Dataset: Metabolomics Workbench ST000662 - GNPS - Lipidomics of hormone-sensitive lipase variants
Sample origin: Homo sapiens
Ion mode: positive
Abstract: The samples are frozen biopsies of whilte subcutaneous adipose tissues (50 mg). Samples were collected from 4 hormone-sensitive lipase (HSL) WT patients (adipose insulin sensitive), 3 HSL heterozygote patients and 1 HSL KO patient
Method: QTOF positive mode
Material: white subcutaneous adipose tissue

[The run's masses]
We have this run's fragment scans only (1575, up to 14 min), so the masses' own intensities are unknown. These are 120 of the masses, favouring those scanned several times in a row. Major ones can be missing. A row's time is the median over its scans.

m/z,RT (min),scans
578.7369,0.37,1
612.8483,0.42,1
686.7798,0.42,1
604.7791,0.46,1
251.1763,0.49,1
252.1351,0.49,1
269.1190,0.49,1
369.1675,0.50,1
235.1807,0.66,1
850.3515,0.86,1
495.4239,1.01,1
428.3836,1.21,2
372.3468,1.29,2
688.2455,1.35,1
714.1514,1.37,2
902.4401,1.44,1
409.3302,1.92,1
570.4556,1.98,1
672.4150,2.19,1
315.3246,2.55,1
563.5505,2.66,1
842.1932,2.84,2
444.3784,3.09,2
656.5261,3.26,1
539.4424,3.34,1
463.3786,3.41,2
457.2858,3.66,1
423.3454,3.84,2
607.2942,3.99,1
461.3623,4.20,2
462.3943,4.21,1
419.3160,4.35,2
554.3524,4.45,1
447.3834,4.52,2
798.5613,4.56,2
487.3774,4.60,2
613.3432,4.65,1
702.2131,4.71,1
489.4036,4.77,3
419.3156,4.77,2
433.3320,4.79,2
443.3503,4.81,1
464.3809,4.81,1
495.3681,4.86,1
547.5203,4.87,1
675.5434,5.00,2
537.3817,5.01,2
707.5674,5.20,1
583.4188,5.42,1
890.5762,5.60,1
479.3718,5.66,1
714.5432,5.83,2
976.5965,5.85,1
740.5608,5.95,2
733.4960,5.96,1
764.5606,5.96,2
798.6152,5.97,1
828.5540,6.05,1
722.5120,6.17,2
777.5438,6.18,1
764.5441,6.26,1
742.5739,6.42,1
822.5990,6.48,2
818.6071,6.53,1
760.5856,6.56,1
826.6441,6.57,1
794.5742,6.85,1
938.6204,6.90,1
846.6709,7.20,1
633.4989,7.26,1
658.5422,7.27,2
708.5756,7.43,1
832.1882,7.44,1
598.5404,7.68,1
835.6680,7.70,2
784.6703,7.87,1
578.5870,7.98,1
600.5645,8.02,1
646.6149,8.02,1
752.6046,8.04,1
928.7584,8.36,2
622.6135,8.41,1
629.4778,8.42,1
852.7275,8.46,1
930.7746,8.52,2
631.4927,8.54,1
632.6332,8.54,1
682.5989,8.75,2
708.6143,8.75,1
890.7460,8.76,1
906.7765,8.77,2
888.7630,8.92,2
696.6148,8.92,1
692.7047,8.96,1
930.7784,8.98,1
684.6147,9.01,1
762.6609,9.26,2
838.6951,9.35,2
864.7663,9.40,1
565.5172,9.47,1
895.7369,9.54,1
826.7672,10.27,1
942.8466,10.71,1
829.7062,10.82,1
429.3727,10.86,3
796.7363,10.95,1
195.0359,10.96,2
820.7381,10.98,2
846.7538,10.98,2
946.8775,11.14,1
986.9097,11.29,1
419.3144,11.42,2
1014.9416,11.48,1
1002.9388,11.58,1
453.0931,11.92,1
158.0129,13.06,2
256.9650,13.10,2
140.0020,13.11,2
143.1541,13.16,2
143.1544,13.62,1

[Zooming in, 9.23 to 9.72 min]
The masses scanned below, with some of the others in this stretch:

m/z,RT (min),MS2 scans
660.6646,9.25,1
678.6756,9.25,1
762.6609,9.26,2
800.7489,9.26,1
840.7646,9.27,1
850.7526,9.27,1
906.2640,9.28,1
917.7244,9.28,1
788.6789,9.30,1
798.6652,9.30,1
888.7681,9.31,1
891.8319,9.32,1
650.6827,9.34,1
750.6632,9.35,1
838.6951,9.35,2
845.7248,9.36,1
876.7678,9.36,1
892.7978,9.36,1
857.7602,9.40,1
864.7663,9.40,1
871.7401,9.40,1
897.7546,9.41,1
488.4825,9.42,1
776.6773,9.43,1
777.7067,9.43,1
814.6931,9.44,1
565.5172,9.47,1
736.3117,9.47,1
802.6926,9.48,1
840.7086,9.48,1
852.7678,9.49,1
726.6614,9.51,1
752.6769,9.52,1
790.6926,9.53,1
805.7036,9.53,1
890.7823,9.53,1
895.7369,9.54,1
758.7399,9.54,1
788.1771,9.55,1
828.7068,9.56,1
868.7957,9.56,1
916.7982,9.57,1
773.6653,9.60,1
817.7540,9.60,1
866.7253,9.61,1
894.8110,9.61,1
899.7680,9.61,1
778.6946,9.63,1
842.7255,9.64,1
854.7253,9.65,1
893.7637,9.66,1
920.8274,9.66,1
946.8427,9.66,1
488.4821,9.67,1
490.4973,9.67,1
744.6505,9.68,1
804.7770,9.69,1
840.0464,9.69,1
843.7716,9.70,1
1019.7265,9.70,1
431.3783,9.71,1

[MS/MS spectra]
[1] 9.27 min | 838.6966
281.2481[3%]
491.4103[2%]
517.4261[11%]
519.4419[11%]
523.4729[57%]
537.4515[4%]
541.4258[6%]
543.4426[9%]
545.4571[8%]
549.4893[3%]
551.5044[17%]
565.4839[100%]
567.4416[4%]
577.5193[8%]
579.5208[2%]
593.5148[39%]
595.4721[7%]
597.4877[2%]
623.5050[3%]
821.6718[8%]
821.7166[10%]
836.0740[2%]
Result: Ion formula probably C53H92NO6+.
Assigned peaks: 517.4261 C33H57O4+; 519.4419 C33H59O4+; 523.4729 C33H63O4+; 541.4258 C35H57O4+; 543.4426 C35H59O4+; 545.4571 C35H61O4+; 551.5044 C35H67O4+; 565.4839 C35H65O5+; 577.5193 C37H69O4+; 593.5148 C37H69O5+; 595.4721 C39H63O4+; 821.6718 C53H89O6+ (NH3 lost)

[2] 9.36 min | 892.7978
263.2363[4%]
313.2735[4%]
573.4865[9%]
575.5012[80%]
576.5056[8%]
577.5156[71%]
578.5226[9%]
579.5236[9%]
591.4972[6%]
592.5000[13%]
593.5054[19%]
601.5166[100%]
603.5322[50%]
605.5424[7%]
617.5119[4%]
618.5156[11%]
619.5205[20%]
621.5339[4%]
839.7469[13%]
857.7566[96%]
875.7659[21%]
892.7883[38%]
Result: The ion is C55H106NO7+. Confidence 0.99. Class: Glycerolipids.
Assigned peaks: 575.5012 C37H67O4+; 591.4972 C37H67O5+; 593.5054 C36H67NO5+•; 603.5322 C39H71O4+; 619.5205 C38H69NO5+•; 839.7469 C55H99O5+ (2 H2O + NH3 lost); 857.7566 C55H101O6+ (H2O + NH3 lost); 875.7659 C55H103O7+ (NH3 lost); 892.7883 precursor

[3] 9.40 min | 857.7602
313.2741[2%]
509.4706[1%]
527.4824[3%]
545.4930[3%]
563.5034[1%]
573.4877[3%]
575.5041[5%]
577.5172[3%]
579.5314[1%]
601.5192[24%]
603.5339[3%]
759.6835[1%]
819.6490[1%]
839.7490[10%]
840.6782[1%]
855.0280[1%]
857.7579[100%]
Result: Ion formula probably C55H101O6+.
Assigned peaks: 313.2741 C19H37O3+; 527.4824 C36H63O2+; 545.4930 C36H65O3+; 573.4877 C37H65O4+; 575.5041 C37H67O4+; 577.5172 C37H69O4+; 601.5192 C39H69O4+; 603.5339 C39H71O4+; 839.7490 C55H99O5+ (H2O lost); 857.7579 precursor

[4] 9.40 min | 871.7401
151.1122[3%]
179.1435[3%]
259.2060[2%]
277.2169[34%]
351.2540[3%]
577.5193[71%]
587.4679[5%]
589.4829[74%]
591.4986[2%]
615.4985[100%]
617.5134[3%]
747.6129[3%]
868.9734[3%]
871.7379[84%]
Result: Ion formula probably C55H99O7+.
Assigned peaks: 277.2169 C18H29O2+; 577.5193 C37H69O4+; 587.4679 C37H63O5+; 589.4829 C37H65O5+; 615.4985 C39H67O5+; 871.7379 precursor

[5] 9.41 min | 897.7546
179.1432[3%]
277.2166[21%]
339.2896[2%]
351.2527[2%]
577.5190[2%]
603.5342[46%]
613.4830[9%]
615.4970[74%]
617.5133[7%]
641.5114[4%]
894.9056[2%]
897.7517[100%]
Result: Ion formula probably C55H102NaO7+.
Assigned peaks: 179.1432 C12H19O+; 277.2166 C18H29O2+; 613.4830 C37H66NaO5+; 641.5114 C39H70NaO5+; 897.7517 precursor

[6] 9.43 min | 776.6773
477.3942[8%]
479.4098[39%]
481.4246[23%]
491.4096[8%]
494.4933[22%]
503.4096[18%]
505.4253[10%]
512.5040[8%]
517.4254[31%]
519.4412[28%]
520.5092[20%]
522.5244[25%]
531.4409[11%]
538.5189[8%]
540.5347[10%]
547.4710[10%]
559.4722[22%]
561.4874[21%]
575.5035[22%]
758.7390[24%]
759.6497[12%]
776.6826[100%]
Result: The ion is C48H90NO6+. Confidence 0.99. Class: Glycerolipids.
Assigned peaks: 477.3942 C30H53O4+; 479.4098 C30H55O4+; 481.4246 C30H57O4+; 491.4096 C31H55O4+; 494.4933 C32H64NO2+; 503.4096 C32H55O4+; 505.4253 C32H57O4+; 512.5040 C32H66NO3+; 517.4254 C33H57O4+; 519.4412 C33H59O4+; 520.5092 C34H66NO2+; 522.5244 C34H68NO2+; 531.4409 C34H59O4+; 538.5189 C34H68NO3+; 540.5347 C34H70NO3+; 547.4710 C35H63O4+; 559.4722 C36H63O4+; 561.4874 C36H65O4+; 575.5035 C37H67O4+; 759.6497 C48H87O6+ (NH3 lost); 776.6826 precursor

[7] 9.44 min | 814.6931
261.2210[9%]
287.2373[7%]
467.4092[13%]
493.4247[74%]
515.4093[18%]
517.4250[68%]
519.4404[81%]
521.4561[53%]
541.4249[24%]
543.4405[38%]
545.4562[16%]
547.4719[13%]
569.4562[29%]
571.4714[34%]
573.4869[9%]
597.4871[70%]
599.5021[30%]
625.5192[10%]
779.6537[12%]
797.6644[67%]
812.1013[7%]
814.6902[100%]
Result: Lipid: TG 48:5 (C51H88O6, [M+NH4]+).
Assigned peaks: 261.2210 C18H29O+; 287.2373 C20H31O+; 467.4092 C29H55O4+; 493.4247 C31H57O4+; 515.4093 C33H55O4+; 517.4250 C33H57O4+; 519.4404 C33H59O4+; 521.4561 C33H61O4+; 541.4249 C35H57O4+; 543.4405 C35H59O4+; 545.4562 C35H61O4+; 547.4719 C35H63O4+; 569.4562 C37H61O4+; 571.4714 C37H63O4+; 573.4869 C37H65O4+; 597.4871 C39H65O4+; 599.5021 C39H67O4+; 625.5192 C41H69O4+; 779.6537 C51H87O5+ (H2O + NH3 lost); 797.6644 C51H89O6+ (NH3 lost); 814.6902 precursor

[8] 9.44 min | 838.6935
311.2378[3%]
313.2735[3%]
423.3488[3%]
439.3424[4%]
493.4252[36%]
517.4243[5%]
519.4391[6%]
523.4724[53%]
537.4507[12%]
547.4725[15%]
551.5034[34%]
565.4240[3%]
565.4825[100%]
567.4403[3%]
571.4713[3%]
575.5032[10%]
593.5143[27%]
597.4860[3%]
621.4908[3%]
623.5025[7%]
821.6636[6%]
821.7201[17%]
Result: triacylglycerol; TG 50:7; C53H88O6; [M+NH4]+.
Assigned peaks: 493.4252 C31H57O4+; 517.4243 C33H57O4+; 519.4391 C33H59O4+; 523.4724 C33H63O4+; 537.4507 C33H61O5+; 547.4725 C35H63O4+; 551.5034 C35H67O4+; 565.4825 C35H65O5+; 575.5032 C37H67O4+; 593.5143 C37H69O5+; 623.5025 C41H67O4+; 821.6636 C53H89O6+ (NH3 lost)

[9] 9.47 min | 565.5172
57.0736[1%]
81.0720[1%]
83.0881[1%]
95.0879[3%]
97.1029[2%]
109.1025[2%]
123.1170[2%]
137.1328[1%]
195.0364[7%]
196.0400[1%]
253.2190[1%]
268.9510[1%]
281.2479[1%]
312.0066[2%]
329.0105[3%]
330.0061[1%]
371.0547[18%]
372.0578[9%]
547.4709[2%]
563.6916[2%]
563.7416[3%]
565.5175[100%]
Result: Low-mass fragments fit 137.1328 C10H17+, 123.1170 C9H15+.

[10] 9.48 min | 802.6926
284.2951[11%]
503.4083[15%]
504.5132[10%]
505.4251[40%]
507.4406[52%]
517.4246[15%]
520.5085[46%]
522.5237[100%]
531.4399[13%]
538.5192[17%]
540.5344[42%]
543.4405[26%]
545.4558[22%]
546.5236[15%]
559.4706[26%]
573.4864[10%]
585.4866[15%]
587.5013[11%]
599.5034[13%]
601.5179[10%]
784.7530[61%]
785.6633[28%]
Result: Ion formula probably C50H92NO6+. Confidence 0.66.
Assigned peaks: 284.2951 C18H38NO+; 503.4083 C32H55O4+; 504.5132 C34H66NO+; 505.4251 C32H57O4+; 507.4406 C32H59O4+; 517.4246 C33H57O4+; 520.5085 C34H66NO2+; 522.5237 C34H68NO2+; 531.4399 C34H59O4+; 538.5192 C34H68NO3+; 540.5344 C34H70NO3+; 543.4405 C35H59O4+; 545.4558 C35H61O4+; 546.5236 C36H68NO2+; 559.4706 C36H63O4+; 573.4864 C37H65O4+; 585.4866 C38H65O4+; 587.5013 C38H67O4+; 599.5034 C39H67O4+; 601.5179 C39H69O4+; 785.6633 C50H89O6+ (NH3 lost)

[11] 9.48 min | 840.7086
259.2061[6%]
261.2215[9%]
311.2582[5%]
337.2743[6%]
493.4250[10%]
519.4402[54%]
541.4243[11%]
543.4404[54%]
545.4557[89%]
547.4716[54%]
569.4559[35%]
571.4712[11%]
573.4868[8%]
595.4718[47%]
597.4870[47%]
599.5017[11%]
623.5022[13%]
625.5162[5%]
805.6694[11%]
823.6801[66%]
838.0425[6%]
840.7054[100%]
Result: Lipid: TG 50:6 (C53H90O6, [M+NH4]+). Sum composition; the individual chains are not resolved.
Assigned peaks: 259.2061 C18H27O+; 261.2215 C18H29O+; 311.2582 C19H35O3+; 337.2743 C21H37O3+; 493.4250 C31H57O4+; 519.4402 C33H59O4+; 541.4243 C35H57O4+; 543.4404 C35H59O4+; 545.4557 C35H61O4+; 547.4716 C35H63O4+; 569.4559 C37H61O4+; 571.4712 C37H63O4+; 573.4868 C37H65O4+; 595.4718 C39H63O4+; 597.4870 C39H65O4+; 599.5017 C39H67O4+; 623.5022 C41H67O4+; 625.5162 C41H69O4+; 805.6694 C53H89O5+ (H2O + NH3 lost); 823.6801 C53H91O6+ (NH3 lost); 840.7054 precursor

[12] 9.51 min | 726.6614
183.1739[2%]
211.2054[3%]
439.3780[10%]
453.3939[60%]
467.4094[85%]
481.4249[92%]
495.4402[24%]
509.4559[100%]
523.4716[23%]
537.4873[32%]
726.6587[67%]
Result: Lipid: TG 41:0 (C44H84O6, [M+NH4]+).
Assigned peaks: 439.3780 C27H51O4+; 453.3939 C28H53O4+; 467.4094 C29H55O4+; 481.4249 C30H57O4+; 495.4402 C31H59O4+; 509.4559 C32H61O4+; 523.4716 C33H63O4+; 537.4873 C34H65O4+; 726.6587 precursor

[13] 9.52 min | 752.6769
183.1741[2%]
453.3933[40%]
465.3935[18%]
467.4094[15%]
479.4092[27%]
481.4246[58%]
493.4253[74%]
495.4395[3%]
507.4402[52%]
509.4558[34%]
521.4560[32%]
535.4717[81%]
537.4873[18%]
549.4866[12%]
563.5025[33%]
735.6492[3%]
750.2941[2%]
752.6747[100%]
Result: Level 3: TG 43:1 | C46H86O6 | [M+NH4]+.
Assigned peaks: 453.3933 C28H53O4+; 465.3935 C29H53O4+; 467.4094 C29H55O4+; 479.4092 C30H55O4+; 481.4246 C30H57O4+; 493.4253 C31H57O4+; 495.4395 C31H59O4+; 507.4402 C32H59O4+; 509.4558 C32H61O4+; 521.4560 C33H61O4+; 535.4717 C34H63O4+; 537.4873 C34H65O4+; 549.4866 C35H65O4+; 563.5025 C36H67O4+; 752.6747 precursor

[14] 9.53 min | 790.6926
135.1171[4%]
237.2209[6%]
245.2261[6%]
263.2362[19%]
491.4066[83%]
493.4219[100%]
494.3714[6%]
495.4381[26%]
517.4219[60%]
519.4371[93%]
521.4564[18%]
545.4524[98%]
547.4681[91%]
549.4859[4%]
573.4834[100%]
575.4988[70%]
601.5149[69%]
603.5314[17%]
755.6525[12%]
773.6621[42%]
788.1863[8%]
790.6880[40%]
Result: Lipid: TG 46:3 (C49H88O6, [M+NH4]+). Sum composition; the individual chains are not resolved.
Assigned peaks: 135.1171 C10H15+; 237.2209 C16H29O+; 245.2261 C18H29+; 263.2362 C18H31O+; 495.4381 C31H59O4+; 521.4564 C33H61O4+; 549.4859 C35H65O4+; 603.5314 C39H71O4+; 755.6525 C49H87O5+ (H2O + NH3 lost); 773.6621 C49H89O6+ (NH3 lost); 790.6880 precursor

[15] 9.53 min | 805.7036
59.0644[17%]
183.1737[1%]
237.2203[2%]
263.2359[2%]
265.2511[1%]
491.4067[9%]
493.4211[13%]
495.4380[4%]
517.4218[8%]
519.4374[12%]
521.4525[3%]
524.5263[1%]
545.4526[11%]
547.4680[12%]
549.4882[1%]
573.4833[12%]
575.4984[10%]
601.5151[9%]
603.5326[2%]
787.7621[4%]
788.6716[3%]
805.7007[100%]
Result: No annotation.

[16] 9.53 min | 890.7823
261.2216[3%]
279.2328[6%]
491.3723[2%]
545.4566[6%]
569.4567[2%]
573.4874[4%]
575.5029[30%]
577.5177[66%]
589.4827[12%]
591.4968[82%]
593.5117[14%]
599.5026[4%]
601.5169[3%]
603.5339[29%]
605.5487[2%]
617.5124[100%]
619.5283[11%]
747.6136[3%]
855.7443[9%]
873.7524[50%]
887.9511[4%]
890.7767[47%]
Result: Ion formula probably C55H104NO7+.
Assigned peaks: 279.2328 C18H31O2+; 545.4566 C35H61O4+; 573.4874 C37H65O4+; 575.5029 C37H67O4+; 577.5177 C37H69O4+; 589.4827 C37H65O5+; 591.4968 C37H67O5+; 593.5117 C37H69O5+; 603.5339 C39H71O4+; 617.5124 C39H69O5+; 619.5283 C39H71O5+; 855.7443 C55H99O6+ (H2O + NH3 lost); 873.7524 C55H101O7+ (NH3 lost); 890.7767 precursor

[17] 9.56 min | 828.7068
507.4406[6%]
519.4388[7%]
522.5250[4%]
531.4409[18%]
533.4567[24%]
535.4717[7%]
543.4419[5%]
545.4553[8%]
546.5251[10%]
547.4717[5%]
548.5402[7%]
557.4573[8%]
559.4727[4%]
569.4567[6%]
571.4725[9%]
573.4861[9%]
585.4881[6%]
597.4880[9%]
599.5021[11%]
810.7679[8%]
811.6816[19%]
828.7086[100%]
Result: The ion is C52H94NO6+. Confidence 0.95. Class: Glycerolipids.
Assigned peaks: 507.4406 C32H59O4+; 519.4388 C33H59O4+; 522.5250 C34H68NO2+; 531.4409 C34H59O4+; 533.4567 C34H61O4+; 535.4717 C34H63O4+; 543.4419 C35H59O4+; 545.4553 C35H61O4+; 546.5251 C36H68NO2+; 547.4717 C35H63O4+; 548.5402 C36H70NO2+; 557.4573 C36H61O4+; 559.4727 C36H63O4+; 569.4567 C37H61O4+; 571.4725 C37H63O4+; 573.4861 C37H65O4+; 585.4881 C38H65O4+; 597.4880 C39H65O4+; 599.5021 C39H67O4+; 811.6816 C52H91O6+ (NH3 lost); 828.7086 precursor

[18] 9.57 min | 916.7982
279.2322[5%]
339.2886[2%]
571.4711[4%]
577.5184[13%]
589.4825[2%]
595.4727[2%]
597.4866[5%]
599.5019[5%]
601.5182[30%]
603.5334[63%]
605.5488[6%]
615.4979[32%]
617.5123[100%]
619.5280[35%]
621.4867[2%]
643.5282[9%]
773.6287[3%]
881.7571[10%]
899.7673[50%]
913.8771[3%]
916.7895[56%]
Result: C57H102O7, [M+NH4]+: TG 54:4;O or an isomer (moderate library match). Belongs to triacylglycerol.
Assigned peaks: 279.2322 C18H31O2+; 599.5019 C39H67O4+; 603.5334 C39H71O4+; 617.5123 C39H69O5+; 899.7673 C57H103O7+ (NH3 lost); 916.7895 precursor

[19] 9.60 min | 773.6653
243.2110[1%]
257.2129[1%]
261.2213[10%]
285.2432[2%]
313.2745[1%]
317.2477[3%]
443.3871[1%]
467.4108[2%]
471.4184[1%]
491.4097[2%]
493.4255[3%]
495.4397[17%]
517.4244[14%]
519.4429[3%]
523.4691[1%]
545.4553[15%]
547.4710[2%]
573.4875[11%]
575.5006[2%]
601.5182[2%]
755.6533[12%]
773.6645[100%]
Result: Appears at about the same time as scan 14, and the two masses fit one molecule, C49H88O6, as [M+NH4]+ there and [M+H]+ here. The ion is then C49H89O6+.
Assigned peaks: 243.2110 C18H27+; 257.2129 C15H29O3+; 261.2213 C18H29O+; 285.2432 C17H33O3+; 313.2745 C19H37O3+; 317.2477 C21H33O2+; 443.3871 C30H51O2+; 467.4108 C29H55O4+; 471.4184 C32H55O2+; 491.4097 C31H55O4+; 493.4255 C31H57O4+; 495.4397 C31H59O4+; 517.4244 C33H57O4+; 519.4429 C33H59O4+; 545.4553 C35H61O4+; 547.4710 C35H63O4+; 573.4875 C37H65O4+; 575.5006 C37H67O4+; 601.5182 C39H69O4+; 755.6533 C49H87O5+ (H2O lost); 773.6645 precursor

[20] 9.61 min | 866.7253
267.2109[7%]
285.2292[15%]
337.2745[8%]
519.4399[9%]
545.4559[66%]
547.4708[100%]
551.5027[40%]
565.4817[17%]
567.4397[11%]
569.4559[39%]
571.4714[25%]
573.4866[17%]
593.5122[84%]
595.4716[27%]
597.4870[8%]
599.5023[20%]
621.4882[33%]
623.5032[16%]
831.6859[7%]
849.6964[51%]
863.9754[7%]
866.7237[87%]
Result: triacylglycerol; TG 52:7; C55H92O6; [M+NH4]+.
Assigned peaks: 267.2109 C20H27+; 337.2745 C21H37O3+; 519.4399 C33H59O4+; 545.4559 C35H61O4+; 547.4708 C35H63O4+; 551.5027 C35H67O4+; 565.4817 C35H65O5+; 567.4397 C37H59O4+; 569.4559 C37H61O4+; 571.4714 C37H63O4+; 573.4866 C37H65O4+; 593.5122 C37H69O5+; 595.4716 C39H63O4+; 597.4870 C39H65O4+; 599.5023 C39H67O4+; 621.4882 C41H65O4+; 623.5032 C41H67O4+; 831.6859 C55H91O5+ (H2O + NH3 lost); 849.6964 C55H93O6+ (NH3 lost); 866.7237 precursor

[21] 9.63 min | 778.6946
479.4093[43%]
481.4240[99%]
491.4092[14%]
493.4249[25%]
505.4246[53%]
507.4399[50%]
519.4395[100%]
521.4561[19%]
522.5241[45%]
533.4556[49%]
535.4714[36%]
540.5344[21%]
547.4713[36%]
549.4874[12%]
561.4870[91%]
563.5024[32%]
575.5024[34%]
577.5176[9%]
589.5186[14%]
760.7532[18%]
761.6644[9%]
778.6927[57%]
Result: The ion is C48H92NO6+. Confidence 1.00. Class: Glycerolipids.
Assigned peaks: 479.4093 C30H55O4+; 481.4240 C30H57O4+; 491.4092 C31H55O4+; 493.4249 C31H57O4+; 505.4246 C32H57O4+; 507.4399 C32H59O4+; 519.4395 C33H59O4+; 521.4561 C33H61O4+; 522.5241 C34H68NO2+; 533.4556 C34H61O4+; 535.4714 C34H63O4+; 540.5344 C34H70NO3+; 547.4713 C35H63O4+; 549.4874 C35H65O4+; 561.4870 C36H65O4+; 563.5024 C36H67O4+; 575.5024 C37H67O4+; 577.5176 C37H69O4+; 589.5186 C38H69O4+; 761.6644 C48H89O6+ (NH3 lost); 778.6927 precursor

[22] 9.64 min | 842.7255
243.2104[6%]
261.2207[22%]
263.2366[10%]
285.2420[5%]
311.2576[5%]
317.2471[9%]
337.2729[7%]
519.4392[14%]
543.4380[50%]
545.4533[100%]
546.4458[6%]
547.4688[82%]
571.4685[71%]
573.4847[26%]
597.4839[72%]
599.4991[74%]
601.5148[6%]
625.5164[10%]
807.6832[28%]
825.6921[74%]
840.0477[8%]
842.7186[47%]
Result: triacylglycerol; TG 50:5; C53H92O6; [M+NH4]+.
Assigned peaks: 243.2104 C18H27+; 261.2207 C18H29O+; 263.2366 C18H31O+; 285.2420 C17H33O3+; 311.2576 C19H35O3+; 317.2471 C21H33O2+; 337.2729 C21H37O3+; 519.4392 C33H59O4+; 543.4380 C35H59O4+; 573.4847 C37H65O4+; 625.5164 C41H69O4+; 807.6832 C53H91O5+ (H2O + NH3 lost); 825.6921 C53H93O6+ (NH3 lost); 842.7186 precursor

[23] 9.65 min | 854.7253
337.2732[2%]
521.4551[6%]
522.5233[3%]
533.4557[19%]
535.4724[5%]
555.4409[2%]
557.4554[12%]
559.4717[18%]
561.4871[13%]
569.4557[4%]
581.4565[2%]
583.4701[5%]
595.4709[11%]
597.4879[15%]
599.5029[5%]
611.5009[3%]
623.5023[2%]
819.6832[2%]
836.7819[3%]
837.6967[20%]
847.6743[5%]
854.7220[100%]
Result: Level 3: TG 51:6 | C54H92O6 | [M+NH4]+.
Assigned peaks: 337.2732 C21H37O3+; 521.4551 C33H61O4+; 522.5233 C34H68NO2+; 533.4557 C34H61O4+; 535.4724 C34H63O4+; 555.4409 C36H59O4+; 557.4554 C36H61O4+; 559.4717 C36H63O4+; 561.4871 C36H65O4+; 569.4557 C37H61O4+; 581.4565 C38H61O4+; 583.4701 C38H63O4+; 595.4709 C39H63O4+; 597.4879 C39H65O4+; 599.5029 C39H67O4+; 611.5009 C40H67O4+; 623.5023 C41H67O4+; 819.6832 C54H91O5+ (H2O + NH3 lost); 837.6967 C54H93O6+ (NH3 lost); 854.7220 precursor

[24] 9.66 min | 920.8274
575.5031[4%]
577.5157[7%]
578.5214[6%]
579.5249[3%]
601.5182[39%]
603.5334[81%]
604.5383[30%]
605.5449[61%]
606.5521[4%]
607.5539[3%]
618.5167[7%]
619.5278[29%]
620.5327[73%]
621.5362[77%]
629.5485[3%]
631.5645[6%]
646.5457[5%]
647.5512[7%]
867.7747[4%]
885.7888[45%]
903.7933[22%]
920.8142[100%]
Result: The ion is C57H110NO7+. Confidence 0.98. Class: Glycerolipids.
Assigned peaks: 575.5031 C37H67O4+; 603.5334 C39H71O4+; 619.5278 C39H71O5+; 621.5362 C38H71NO5+•; 631.5645 C41H75O4+; 885.7888 C57H105O6+ (H2O + NH3 lost)

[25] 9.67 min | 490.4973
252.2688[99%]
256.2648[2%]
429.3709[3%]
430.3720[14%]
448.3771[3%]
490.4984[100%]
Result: Candidate ion formulas, none certain: C33H64NO+, score 0.45.

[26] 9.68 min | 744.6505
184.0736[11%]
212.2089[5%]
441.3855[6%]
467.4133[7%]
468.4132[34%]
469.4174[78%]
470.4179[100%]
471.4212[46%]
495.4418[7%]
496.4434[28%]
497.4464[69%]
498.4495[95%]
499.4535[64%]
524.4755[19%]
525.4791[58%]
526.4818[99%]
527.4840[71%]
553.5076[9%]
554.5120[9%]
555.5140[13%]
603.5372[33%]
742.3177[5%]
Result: Ion formula probably C47H86NO5+. Confidence 0.55.
Assigned peaks: 470.4179 C28H56NO4+; 495.4418 C31H59O4+; 498.4495 C30H60NO4+; 499.4535 C34H59O2+; 526.4818 C32H64NO4+; 527.4840 C36H63O2+; 554.5120 C34H68NO4+; 555.5140 C38H67O2+; 603.5372 C39H71O4+

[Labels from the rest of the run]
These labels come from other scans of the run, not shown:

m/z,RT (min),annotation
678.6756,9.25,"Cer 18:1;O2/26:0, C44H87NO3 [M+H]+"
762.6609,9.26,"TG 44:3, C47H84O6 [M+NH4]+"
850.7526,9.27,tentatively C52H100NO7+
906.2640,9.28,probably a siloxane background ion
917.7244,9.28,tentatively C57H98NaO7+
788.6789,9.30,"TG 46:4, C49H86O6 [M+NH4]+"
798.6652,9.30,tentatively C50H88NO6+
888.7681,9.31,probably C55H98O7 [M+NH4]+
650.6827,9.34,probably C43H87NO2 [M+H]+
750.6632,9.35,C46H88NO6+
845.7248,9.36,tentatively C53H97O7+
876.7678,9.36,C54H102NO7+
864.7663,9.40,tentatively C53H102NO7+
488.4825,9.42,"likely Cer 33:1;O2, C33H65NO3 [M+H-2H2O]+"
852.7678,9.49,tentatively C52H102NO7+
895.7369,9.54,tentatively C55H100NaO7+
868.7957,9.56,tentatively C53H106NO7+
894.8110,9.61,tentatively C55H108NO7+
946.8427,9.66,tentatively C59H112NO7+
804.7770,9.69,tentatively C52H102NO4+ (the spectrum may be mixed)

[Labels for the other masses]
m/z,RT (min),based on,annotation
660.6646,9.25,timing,probably [M+H-H2O]+ of the molecule that gives 678.6756 (Cer 18:1;O2/26:0)
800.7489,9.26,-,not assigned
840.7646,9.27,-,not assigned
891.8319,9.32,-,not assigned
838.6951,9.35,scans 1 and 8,"TG 50:7, C53H88O6 [M+NH4]+"
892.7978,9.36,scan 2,C55H106NO7+
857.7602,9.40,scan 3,tentatively C55H101O6+
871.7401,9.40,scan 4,tentatively C55H99O7+
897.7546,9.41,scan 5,tentatively C55H102NaO7+
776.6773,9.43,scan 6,C48H90NO6+
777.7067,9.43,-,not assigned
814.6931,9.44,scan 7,"TG 48:5, C51H88O6 [M+NH4]+"
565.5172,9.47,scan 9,not assigned
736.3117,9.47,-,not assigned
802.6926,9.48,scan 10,tentatively C50H92NO6+
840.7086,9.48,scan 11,"TG 50:6, C53H90O6 [M+NH4]+"
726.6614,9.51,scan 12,"TG 41:0, C44H84O6 [M+NH4]+"
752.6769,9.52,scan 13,"TG 43:1, C46H86O6 [M+NH4]+"
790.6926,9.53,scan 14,"TG 46:3, C49H88O6 [M+NH4]+"
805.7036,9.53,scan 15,not assigned
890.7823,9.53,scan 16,tentatively C55H104NO7+
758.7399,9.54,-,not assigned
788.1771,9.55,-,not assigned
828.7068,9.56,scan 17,C52H94NO6+
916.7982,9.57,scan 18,"tentatively TG 54:4;O or an isomer, C57H102O7 [M+NH4]+"
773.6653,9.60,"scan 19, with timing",probably [M+H]+ of the molecule that gives 790.6926 (TG 46:3)
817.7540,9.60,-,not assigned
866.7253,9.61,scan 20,"TG 52:7, C55H92O6 [M+NH4]+"
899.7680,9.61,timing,probably [M+H]+ of the molecule that gives 916.7982 (tentatively TG 54:4;O or an isomer)
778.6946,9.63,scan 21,C48H92NO6+
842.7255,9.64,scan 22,"TG 50:5, C53H92O6 [M+NH4]+"
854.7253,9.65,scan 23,"TG 51:6, C54H92O6 [M+NH4]+"
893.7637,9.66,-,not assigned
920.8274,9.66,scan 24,C57H110NO7+
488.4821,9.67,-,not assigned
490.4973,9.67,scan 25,not assigned
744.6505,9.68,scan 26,tentatively C47H86NO5+
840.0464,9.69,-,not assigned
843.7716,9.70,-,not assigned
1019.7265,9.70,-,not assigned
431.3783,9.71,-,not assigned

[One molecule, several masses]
- At 9.25 min, 2 masses probably come from one molecule, Cer 18:1;O2/26:0 (C44H87NO3): 678.6756 [M+H]+ and 660.6646 [M+H-H2O]+.
- At 9.53 min, 2 masses probably come from one molecule, TG 46:3 (C49H88O6): 790.6926 [M+NH4]+ and 773.6653 [M+H]+.
- At 9.57 min, 2 masses probably come from one molecule, tentatively TG 54:4;O or an isomer (C57H102O7): 916.7982 [M+NH4]+ and 899.7680 [M+H]+.